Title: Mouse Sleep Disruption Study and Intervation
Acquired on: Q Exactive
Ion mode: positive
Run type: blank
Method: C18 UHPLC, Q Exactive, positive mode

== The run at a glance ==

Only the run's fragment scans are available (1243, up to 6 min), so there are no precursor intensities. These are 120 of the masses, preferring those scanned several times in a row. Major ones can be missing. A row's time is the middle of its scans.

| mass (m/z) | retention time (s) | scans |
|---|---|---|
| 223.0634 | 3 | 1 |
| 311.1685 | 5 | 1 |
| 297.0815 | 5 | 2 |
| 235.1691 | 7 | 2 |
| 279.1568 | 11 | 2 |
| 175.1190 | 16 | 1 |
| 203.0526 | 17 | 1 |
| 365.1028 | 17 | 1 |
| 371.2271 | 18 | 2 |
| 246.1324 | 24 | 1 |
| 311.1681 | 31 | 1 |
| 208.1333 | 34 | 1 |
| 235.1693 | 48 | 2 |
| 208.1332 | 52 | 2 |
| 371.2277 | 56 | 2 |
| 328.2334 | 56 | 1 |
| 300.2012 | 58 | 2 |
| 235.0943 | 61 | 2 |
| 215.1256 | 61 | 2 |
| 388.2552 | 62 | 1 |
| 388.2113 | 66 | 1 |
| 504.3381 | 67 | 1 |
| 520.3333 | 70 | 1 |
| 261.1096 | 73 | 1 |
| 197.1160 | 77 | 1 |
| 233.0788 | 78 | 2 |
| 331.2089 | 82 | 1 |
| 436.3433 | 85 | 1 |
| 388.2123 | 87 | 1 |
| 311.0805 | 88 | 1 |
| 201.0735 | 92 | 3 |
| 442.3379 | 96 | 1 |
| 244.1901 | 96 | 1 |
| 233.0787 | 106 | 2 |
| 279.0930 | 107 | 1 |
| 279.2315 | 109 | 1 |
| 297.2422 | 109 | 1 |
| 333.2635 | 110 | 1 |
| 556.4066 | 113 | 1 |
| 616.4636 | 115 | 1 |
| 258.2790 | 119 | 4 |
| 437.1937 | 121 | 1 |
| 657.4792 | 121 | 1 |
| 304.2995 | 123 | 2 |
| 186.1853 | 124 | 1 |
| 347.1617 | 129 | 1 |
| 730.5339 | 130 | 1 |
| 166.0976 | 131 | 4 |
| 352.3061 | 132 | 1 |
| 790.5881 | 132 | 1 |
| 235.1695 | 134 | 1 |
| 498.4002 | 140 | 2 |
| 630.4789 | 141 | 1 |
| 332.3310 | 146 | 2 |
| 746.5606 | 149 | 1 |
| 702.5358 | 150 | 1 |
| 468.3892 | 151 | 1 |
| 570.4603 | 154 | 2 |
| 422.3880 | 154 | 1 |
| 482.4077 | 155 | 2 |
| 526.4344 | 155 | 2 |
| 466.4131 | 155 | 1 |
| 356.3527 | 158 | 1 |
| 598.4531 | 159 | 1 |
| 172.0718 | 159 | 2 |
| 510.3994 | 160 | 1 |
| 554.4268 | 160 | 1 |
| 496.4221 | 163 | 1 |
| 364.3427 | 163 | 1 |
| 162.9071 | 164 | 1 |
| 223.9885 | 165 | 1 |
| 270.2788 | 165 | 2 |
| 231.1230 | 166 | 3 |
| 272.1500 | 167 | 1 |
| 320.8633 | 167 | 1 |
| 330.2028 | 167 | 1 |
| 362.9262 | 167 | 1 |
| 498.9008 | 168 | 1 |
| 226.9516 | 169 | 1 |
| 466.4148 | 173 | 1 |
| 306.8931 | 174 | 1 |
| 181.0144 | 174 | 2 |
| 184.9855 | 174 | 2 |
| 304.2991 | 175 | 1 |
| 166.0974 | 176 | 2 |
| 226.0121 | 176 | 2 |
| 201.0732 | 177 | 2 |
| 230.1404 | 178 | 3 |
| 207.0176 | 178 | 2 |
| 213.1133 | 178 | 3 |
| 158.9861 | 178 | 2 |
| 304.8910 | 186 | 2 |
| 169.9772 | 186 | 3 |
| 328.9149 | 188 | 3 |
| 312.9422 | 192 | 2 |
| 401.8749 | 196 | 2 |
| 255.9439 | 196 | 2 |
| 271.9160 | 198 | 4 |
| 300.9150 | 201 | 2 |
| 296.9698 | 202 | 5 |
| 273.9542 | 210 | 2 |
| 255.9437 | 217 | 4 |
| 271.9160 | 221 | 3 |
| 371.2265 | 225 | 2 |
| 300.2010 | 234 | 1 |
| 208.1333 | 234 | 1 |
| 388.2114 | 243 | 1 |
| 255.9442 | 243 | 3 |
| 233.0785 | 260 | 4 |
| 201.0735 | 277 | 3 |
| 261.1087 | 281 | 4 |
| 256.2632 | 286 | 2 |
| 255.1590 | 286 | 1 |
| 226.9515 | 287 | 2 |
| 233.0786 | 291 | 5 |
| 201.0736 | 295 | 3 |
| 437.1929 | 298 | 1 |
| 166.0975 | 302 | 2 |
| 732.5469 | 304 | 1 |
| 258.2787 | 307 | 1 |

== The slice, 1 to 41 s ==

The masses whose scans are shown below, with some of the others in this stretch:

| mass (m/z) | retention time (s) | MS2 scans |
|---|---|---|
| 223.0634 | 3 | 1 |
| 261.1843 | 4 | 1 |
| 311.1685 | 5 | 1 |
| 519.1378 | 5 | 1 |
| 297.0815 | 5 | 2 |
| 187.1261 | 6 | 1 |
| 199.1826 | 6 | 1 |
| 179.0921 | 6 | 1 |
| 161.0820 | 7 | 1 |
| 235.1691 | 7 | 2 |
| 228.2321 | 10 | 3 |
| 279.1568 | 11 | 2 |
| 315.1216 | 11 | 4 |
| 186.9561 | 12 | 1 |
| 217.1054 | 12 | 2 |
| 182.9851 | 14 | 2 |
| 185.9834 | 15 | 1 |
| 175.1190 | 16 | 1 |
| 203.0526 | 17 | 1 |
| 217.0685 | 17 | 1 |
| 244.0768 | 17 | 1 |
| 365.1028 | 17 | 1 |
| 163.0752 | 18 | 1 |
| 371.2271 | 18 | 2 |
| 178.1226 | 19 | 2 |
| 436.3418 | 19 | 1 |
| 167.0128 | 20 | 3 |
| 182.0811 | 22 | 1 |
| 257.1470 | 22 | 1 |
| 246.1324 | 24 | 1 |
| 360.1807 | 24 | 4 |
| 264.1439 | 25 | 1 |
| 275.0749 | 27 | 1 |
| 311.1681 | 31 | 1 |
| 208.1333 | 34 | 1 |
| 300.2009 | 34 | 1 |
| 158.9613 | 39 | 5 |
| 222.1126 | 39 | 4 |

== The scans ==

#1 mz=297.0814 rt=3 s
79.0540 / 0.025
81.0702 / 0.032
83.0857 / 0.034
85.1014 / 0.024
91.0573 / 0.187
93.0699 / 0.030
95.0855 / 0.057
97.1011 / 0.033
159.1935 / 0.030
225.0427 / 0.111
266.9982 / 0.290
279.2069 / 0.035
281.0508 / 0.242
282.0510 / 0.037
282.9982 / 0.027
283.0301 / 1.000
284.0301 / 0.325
Likely iron adduct ion: FeC10H25O4S+. Confidence 0.68.

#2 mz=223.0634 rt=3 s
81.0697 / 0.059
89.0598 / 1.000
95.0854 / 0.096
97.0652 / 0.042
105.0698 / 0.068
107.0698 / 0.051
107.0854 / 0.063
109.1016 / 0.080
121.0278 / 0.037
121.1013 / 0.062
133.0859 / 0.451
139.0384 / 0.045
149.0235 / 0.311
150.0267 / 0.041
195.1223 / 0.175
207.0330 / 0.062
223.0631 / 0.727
Small ions: 107.0854 C8H11+, 107.0698 C4H11O3+, 105.0698 C8H9+, 95.0854 C7H11+, 89.0598 C4H9O2+, 81.0697 C6H9+. No formula scored well. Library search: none.

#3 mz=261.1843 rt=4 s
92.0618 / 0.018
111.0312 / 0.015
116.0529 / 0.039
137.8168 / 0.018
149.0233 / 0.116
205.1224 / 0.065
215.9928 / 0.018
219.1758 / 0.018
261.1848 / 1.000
Composition C17H25O2+; not identified further. This scan alone may not settle the call.

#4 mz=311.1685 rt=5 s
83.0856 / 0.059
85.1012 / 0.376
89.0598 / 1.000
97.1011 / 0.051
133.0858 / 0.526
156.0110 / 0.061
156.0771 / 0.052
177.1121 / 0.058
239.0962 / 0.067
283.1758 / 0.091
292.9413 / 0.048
Tentatively O=COCCOCCOCCOCCOCCOCCO (C13H26O8, [M+H]+). Confidence 0.55.
Chance of each structure for C13H26O8 [M+H]+:
O=COCCOCCOCCOCCOCCOCCO, p=0.55
something else, p=0.45
Annotated peaks:
283.1758 C12H27O7+ loss of CO
177.1121 C8H17O4+
133.0858 C6H13O3+
97.1011 C7H13+
89.0598 C4H9O2+
85.1012 C6H13+
83.0856 C6H11+

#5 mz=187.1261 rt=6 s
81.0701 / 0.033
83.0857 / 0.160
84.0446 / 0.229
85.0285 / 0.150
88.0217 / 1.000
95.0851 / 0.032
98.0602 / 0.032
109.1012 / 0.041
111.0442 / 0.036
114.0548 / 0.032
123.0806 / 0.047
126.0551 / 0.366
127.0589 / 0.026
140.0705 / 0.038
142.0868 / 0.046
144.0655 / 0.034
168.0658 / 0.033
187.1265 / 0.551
Ion C9H19N2S+, likely [M+H]+ of C9H18N2S; structure open. This scan alone may not settle the call. Confidence 0.86.
Chance of each structure for C9H18N2S [M+H]+:
3-cyclohexyl-1,1-dimethylthiourea, CN(C)C(=S)NC1CCCCC1, p=0.23
3-butyl-2,3,6,7-tetrahydro-1,4-thiazepin-5-amine, CCCCC1CSCCC(N)=N1, p=0.04
something else, p=0.73
Annotated peaks:
187.1265 precursor
109.1012 C8H13+ loss of CH6N2S
88.0217 C3H6NS+ loss of C6H13N
83.0857 C6H11+

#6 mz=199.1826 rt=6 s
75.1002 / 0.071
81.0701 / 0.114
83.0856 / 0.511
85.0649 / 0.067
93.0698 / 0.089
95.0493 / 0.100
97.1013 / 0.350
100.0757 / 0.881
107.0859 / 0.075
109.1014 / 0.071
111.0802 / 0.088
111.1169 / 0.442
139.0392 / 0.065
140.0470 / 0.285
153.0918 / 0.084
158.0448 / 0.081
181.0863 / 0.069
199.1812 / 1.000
Small ions: 109.1014 C8H13+, 97.1013 C7H13+, 83.0856 C6H11+, 81.0701 C6H9+. No formula scored well. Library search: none.

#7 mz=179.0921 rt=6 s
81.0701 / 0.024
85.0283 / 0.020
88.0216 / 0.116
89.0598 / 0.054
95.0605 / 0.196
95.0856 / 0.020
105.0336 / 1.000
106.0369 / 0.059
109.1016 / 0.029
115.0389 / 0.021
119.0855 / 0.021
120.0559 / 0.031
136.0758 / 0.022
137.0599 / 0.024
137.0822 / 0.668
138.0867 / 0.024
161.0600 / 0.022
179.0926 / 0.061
Tentative composition C8H11N4O+. Confidence 0.82.
Annotated peaks:
179.0926 precursor
137.0822 C6H9N4+ loss of C2H2O
95.0605 C5H7N2+ loss of C3H4N2O

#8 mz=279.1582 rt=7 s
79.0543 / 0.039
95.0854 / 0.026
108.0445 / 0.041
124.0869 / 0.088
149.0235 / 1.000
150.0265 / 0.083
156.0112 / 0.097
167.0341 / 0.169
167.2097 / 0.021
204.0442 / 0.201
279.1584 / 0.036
Candidate ion formulas, none certain: C16H23O4+, score 0.27. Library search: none.

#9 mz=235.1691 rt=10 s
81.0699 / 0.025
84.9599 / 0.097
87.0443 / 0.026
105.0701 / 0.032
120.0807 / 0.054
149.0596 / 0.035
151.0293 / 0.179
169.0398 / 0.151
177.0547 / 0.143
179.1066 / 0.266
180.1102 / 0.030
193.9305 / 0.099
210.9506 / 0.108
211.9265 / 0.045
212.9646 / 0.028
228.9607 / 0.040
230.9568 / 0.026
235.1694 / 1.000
Losses from the precursor: C4H8 to 179.1066. Small ions: 105.0701 C8H9+, 87.0443 C4H7O2+, 81.0699 C6H9+. No formula scored well. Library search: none.

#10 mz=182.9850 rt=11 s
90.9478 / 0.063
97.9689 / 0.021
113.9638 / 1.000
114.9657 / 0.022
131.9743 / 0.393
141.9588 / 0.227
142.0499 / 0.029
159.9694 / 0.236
Likely inorganic or metal-containing ion. Confidence 0.80.

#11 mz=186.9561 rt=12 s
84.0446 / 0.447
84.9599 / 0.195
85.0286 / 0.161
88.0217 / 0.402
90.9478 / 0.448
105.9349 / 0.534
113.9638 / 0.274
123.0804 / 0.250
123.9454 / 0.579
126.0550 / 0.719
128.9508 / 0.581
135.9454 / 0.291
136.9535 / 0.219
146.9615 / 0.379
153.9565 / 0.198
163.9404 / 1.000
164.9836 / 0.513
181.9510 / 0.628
Likely inorganic or metal-containing ion. This scan alone may not settle the call. Confidence 0.78.

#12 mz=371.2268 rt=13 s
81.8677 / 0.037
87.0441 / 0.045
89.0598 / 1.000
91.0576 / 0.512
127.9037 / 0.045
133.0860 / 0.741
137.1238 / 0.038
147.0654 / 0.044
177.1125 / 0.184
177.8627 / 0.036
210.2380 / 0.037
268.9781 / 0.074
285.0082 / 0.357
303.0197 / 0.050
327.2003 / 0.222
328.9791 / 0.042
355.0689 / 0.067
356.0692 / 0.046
[M+H]+ of C16H34O9, probably Octaethylene glycol, OCCOCCOCCOCCOCCOCCOCCOCCO. Confidence 0.86.
Chance of each structure for C16H34O9 [M+H]+:
Octaethylene glycol, OCCOCCOCCOCCOCCOCCOCCOCCO, p=0.86
something else, p=0.14
Annotated peaks:
327.2003 C14H31O8+ loss of C2H4O
177.1125 C8H17O4+
147.0654 C6H11O4+
133.0860 C6H13O3+
89.0598 C4H9O2+
87.0441 C4H7O2+

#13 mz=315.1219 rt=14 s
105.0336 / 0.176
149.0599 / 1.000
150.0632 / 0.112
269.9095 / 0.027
[M+H]+ of C18H18O5, probably Diethylene glycol dibenzoate, O=C(OCCOCCOC(=O)c1ccccc1)c1ccccc1. Confidence 0.84.
Chance of each structure for C18H18O5 [M+H]+:
Diethylene glycol dibenzoate, O=C(OCCOCCOC(=O)c1ccccc1)c1ccccc1, p=0.84
something else, p=0.16
Annotated peaks:
149.0599 C9H9O2+
105.0336 C7H5O+ benzoyl

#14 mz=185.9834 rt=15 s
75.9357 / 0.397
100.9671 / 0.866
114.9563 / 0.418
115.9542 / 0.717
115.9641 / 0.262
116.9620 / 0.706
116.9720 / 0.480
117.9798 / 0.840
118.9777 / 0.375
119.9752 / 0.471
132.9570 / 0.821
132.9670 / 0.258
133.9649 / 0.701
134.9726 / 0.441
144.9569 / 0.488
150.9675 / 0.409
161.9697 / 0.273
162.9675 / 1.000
Likely inorganic or metal-containing ion. Confidence 0.80.

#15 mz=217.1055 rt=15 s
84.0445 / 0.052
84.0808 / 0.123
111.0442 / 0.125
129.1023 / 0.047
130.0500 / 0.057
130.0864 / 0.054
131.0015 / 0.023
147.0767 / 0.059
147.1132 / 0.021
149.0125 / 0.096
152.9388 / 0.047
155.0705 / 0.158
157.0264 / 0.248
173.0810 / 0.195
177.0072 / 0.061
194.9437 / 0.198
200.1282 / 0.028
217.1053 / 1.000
Tentative composition C9H14N4NaO+. This scan alone may not settle the call.

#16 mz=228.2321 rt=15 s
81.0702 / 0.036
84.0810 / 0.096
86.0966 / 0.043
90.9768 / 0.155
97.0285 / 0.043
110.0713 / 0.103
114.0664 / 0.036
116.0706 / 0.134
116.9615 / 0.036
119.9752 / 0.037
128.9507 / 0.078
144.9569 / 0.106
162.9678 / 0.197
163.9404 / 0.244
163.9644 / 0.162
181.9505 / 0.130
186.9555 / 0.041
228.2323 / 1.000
Tentative composition C14H30NO+. This scan alone may not settle the call. Some main peaks are unassigned, so the spectrum may be mixed.

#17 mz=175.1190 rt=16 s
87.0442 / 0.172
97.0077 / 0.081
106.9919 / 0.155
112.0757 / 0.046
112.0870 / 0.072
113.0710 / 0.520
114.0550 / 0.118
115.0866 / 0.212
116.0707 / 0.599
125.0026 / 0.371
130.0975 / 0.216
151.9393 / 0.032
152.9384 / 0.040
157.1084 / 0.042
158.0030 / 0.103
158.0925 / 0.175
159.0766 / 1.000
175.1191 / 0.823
Composition C6H15N4O2+; not identified further. Confidence 0.92.
Annotated peaks:
175.1191 precursor
158.0925 C6H12N3O2+ loss of NH3
157.1084 C6H13N4O+ loss of H2O
130.0975 C5H12N3O+ loss of CH3NO
116.0707 C5H10NO2+ loss of CH5N3
115.0866 C5H11N2O+ loss of CH4N2O
114.0550 C5H8NO2+ loss of CH7N3
113.0710 C5H9N2O+ loss of CH6N2O
112.0870 C5H10N3+ loss of CH5NO2
87.0442 C4H7O2+ loss of C2H8N4

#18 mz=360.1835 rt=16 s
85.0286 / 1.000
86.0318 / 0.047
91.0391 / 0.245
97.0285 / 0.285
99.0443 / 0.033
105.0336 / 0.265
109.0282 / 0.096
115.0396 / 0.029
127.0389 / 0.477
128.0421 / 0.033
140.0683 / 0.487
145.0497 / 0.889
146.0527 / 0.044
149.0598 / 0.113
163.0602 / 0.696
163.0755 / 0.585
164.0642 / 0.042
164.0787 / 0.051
Small ions: 91.0391 C3H7O3+, 85.0286 C4H5O2+. No formula scored well. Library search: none.

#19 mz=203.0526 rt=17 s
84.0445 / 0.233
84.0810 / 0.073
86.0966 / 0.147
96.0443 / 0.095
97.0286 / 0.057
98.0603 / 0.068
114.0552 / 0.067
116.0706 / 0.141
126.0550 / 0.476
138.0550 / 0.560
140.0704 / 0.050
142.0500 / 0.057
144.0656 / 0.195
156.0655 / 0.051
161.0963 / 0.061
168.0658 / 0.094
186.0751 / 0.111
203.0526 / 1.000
Small ions: 84.0445 C4H6NO+. No formula scored well. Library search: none.

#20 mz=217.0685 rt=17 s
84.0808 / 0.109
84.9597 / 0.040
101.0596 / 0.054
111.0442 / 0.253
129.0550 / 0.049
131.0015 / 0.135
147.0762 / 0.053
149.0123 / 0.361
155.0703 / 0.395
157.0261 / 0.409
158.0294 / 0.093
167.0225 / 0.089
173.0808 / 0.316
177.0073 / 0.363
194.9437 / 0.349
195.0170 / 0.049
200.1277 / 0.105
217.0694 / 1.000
Small ions: 147.0762 C5H11N2O3+. No formula scored well. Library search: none.

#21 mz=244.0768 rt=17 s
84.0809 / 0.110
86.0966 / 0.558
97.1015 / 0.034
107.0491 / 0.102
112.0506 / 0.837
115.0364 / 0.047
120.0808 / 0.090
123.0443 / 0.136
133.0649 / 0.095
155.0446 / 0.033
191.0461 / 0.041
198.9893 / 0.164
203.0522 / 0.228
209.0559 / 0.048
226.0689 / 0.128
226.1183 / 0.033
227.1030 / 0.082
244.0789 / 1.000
Small ions: 120.0808 C8H10N+, 86.0966 C5H12N+, 84.0809 C5H10N+. No formula scored well. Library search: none.

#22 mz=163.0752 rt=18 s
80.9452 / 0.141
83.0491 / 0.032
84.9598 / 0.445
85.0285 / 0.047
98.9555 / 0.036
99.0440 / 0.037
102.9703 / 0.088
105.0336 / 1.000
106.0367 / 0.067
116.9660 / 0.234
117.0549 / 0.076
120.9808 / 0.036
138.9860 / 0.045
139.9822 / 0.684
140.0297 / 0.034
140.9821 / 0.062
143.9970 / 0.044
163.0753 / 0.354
Composition C10H11O2+; not identified further. Possibly formed in the source. Some main peaks are unassigned, so the spectrum may be mixed.

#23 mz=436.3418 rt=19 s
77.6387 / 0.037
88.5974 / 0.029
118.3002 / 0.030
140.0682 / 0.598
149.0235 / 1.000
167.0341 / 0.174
Tentative composition C26H46NO4+. Confidence 0.72.
Annotated peaks:
167.0341 C8H7O4+
149.0235 C8H5O3+

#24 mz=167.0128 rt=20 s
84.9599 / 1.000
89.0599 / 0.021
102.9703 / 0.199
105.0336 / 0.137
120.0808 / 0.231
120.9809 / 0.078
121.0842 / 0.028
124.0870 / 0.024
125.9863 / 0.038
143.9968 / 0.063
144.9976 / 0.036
Likely calcium adduct ion: CaC5H7N2O2+. Confidence 0.86.

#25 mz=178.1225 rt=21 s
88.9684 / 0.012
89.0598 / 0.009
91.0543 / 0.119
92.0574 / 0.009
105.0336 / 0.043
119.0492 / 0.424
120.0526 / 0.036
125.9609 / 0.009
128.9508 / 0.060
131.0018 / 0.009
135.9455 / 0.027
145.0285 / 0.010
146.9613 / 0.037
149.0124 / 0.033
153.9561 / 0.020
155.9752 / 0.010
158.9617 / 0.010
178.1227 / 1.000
Tentatively trimethyl(phenacyl)azanium, C[N+](C)(C)CC(=O)c1ccccc1 or a related isomer (C11H16NO, [M]+). Confidence 0.51.
Chance of each structure for C11H16NO [M]+:
trimethyl(phenacyl)azanium, C[N+](C)(C)CC(=O)c1ccccc1, p=0.43
something else, p=0.57
Annotated peaks:
178.1227 precursor
119.0492 C8H7O+ loss of C3H9N
105.0336 C7H5O+ loss of C4H11N
91.0543 C7H7+ loss of C4H9NO

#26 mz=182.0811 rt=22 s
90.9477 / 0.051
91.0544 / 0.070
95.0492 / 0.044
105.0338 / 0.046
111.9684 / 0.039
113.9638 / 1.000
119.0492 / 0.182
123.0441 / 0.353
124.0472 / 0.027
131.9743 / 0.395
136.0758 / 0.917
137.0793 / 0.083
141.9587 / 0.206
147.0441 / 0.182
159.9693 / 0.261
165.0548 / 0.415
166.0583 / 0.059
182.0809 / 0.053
Composition C9H12NO3+; not identified further. Confidence 1.00.
Annotated peaks:
182.0809 precursor
165.0548 C9H9O3+ loss of NH3
147.0441 C9H7O2+ loss of H2O + NH3
136.0758 C8H10NO+ loss of CH2O2
123.0441 C7H7O2+ loss of C2H5NO
119.0492 C8H7O+ loss of CH5NO2
105.0338 C7H5O+ loss of C2H7NO2
95.0492 C6H7O+ loss of C3H5NO2
91.0544 C7H7+ loss of C2H5NO3

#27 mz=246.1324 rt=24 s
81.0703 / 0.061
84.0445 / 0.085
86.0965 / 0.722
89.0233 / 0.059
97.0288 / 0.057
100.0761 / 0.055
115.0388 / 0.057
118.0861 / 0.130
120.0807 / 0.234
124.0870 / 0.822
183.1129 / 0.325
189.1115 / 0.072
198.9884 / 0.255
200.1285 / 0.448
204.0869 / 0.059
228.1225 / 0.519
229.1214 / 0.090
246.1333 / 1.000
Tentative composition C11H20NO5+. Confidence 0.57.
Annotated peaks:
246.1333 precursor
228.1225 C11H18NO4+ loss of H2O
204.0869 C8H14NO5+ loss of C3H6
200.1285 C10H18NO3+ loss of CH2O2
189.1115 C9H17O4+ loss of C2H3NO
120.0807 C8H10N+
118.0861 C5H12NO2+
115.0388 C5H7O3+
100.0761 C5H10NO+
97.0288 C5H5O2+
89.0233 C3H5O3+
86.0965 C5H12N+
84.0445 C4H6NO+
81.0703 C6H9+

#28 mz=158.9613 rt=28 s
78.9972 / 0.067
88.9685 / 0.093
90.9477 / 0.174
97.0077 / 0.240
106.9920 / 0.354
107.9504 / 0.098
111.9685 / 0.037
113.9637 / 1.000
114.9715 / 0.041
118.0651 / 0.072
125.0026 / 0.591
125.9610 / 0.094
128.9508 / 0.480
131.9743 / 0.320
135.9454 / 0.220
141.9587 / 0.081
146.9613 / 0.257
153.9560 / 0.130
Likely salt cluster ion. Confidence 0.80.

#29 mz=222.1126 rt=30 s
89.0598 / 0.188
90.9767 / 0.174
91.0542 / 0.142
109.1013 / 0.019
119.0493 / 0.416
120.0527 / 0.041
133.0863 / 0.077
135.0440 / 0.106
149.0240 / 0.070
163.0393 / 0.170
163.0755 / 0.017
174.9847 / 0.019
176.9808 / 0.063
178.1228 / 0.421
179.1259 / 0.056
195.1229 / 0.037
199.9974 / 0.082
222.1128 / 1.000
Tentative composition C12H16NO3+. Confidence 0.64.
Annotated peaks:
222.1128 precursor
178.1228 C11H16NO+ loss of CO2
163.0755 C10H11O2+ loss of C2H5NO
163.0393 C9H7O3+ loss of C3H9N
149.0240 C8H5O3+ loss of C4H11N
135.0440 C8H7O2+ loss of C4H9NO
119.0493 C8H7O+
109.1013 C8H13+
91.0542 C7H7+

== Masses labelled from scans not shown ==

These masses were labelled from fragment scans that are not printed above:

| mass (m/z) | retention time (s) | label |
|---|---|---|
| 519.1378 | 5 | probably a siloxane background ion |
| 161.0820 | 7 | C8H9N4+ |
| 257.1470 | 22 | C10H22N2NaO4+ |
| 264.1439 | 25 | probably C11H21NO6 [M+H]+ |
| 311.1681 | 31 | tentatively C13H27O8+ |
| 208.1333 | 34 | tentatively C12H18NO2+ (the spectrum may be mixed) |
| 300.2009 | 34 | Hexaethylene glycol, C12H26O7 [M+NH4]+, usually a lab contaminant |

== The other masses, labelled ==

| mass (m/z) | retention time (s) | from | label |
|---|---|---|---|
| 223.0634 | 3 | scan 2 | unknown |
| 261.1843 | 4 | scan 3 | probably C17H25O2+ |
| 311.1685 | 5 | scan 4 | tentatively O=COCCOCCOCCOCCOCCOCCO, C13H26O8 [M+H]+, usually a lab contaminant |
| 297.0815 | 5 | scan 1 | probably an iron adduct ion |
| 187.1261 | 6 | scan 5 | probably C9H18N2S [M+H]+ |
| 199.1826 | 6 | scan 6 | unknown |
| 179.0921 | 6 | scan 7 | tentatively C8H11N4O+ |
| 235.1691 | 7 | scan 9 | unknown |
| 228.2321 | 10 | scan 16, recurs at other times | tentatively C14H30NO+ (the spectrum may be mixed) (perhaps background, or a peak's tail) |
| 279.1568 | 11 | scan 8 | unknown |
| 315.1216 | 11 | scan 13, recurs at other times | likely Diethylene glycol dibenzoate, C18H18O5 [M+H]+, usually a lab contaminant (perhaps background, or a peak's tail) |
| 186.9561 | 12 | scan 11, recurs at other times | probably an inorganic or metal-containing ion (perhaps background, or a peak's tail) |
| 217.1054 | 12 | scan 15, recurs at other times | tentatively C9H14N4NaO+ (perhaps background, or a peak's tail) |
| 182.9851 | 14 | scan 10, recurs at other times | probably an inorganic or metal-containing ion (perhaps background, or a peak's tail) |
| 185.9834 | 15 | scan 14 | probably an inorganic or metal-containing ion |
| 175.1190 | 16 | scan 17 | C6H15N4O2+ |
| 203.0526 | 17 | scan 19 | unknown |
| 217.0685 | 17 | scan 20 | unknown |
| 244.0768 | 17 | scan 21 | unknown |
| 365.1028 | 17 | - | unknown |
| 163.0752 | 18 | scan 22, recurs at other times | probably C10H11O2+ (the spectrum may be mixed) (perhaps background, or a peak's tail) |
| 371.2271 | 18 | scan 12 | likely Octaethylene glycol, C16H34O9 [M+H]+, usually a lab contaminant |
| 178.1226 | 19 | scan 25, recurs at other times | tentatively trimethyl(phenacyl)azanium or an isomer, C11H16NO [M]+ (perhaps background, or a peak's tail) |
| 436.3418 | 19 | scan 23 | tentatively C26H46NO4+ |
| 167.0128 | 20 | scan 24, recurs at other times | probably a calcium adduct ion (perhaps background, or a peak's tail) |
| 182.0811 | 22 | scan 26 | C9H12NO3+ |
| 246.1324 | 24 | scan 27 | tentatively C11H20NO5+ |
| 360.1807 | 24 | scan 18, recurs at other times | unknown (perhaps background, or a peak's tail) |
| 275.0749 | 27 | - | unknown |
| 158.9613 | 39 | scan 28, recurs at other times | probably a salt cluster ion (perhaps background, or a peak's tail) |
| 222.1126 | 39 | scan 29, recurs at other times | tentatively C12H16NO3+ (perhaps background, or a peak's tail) |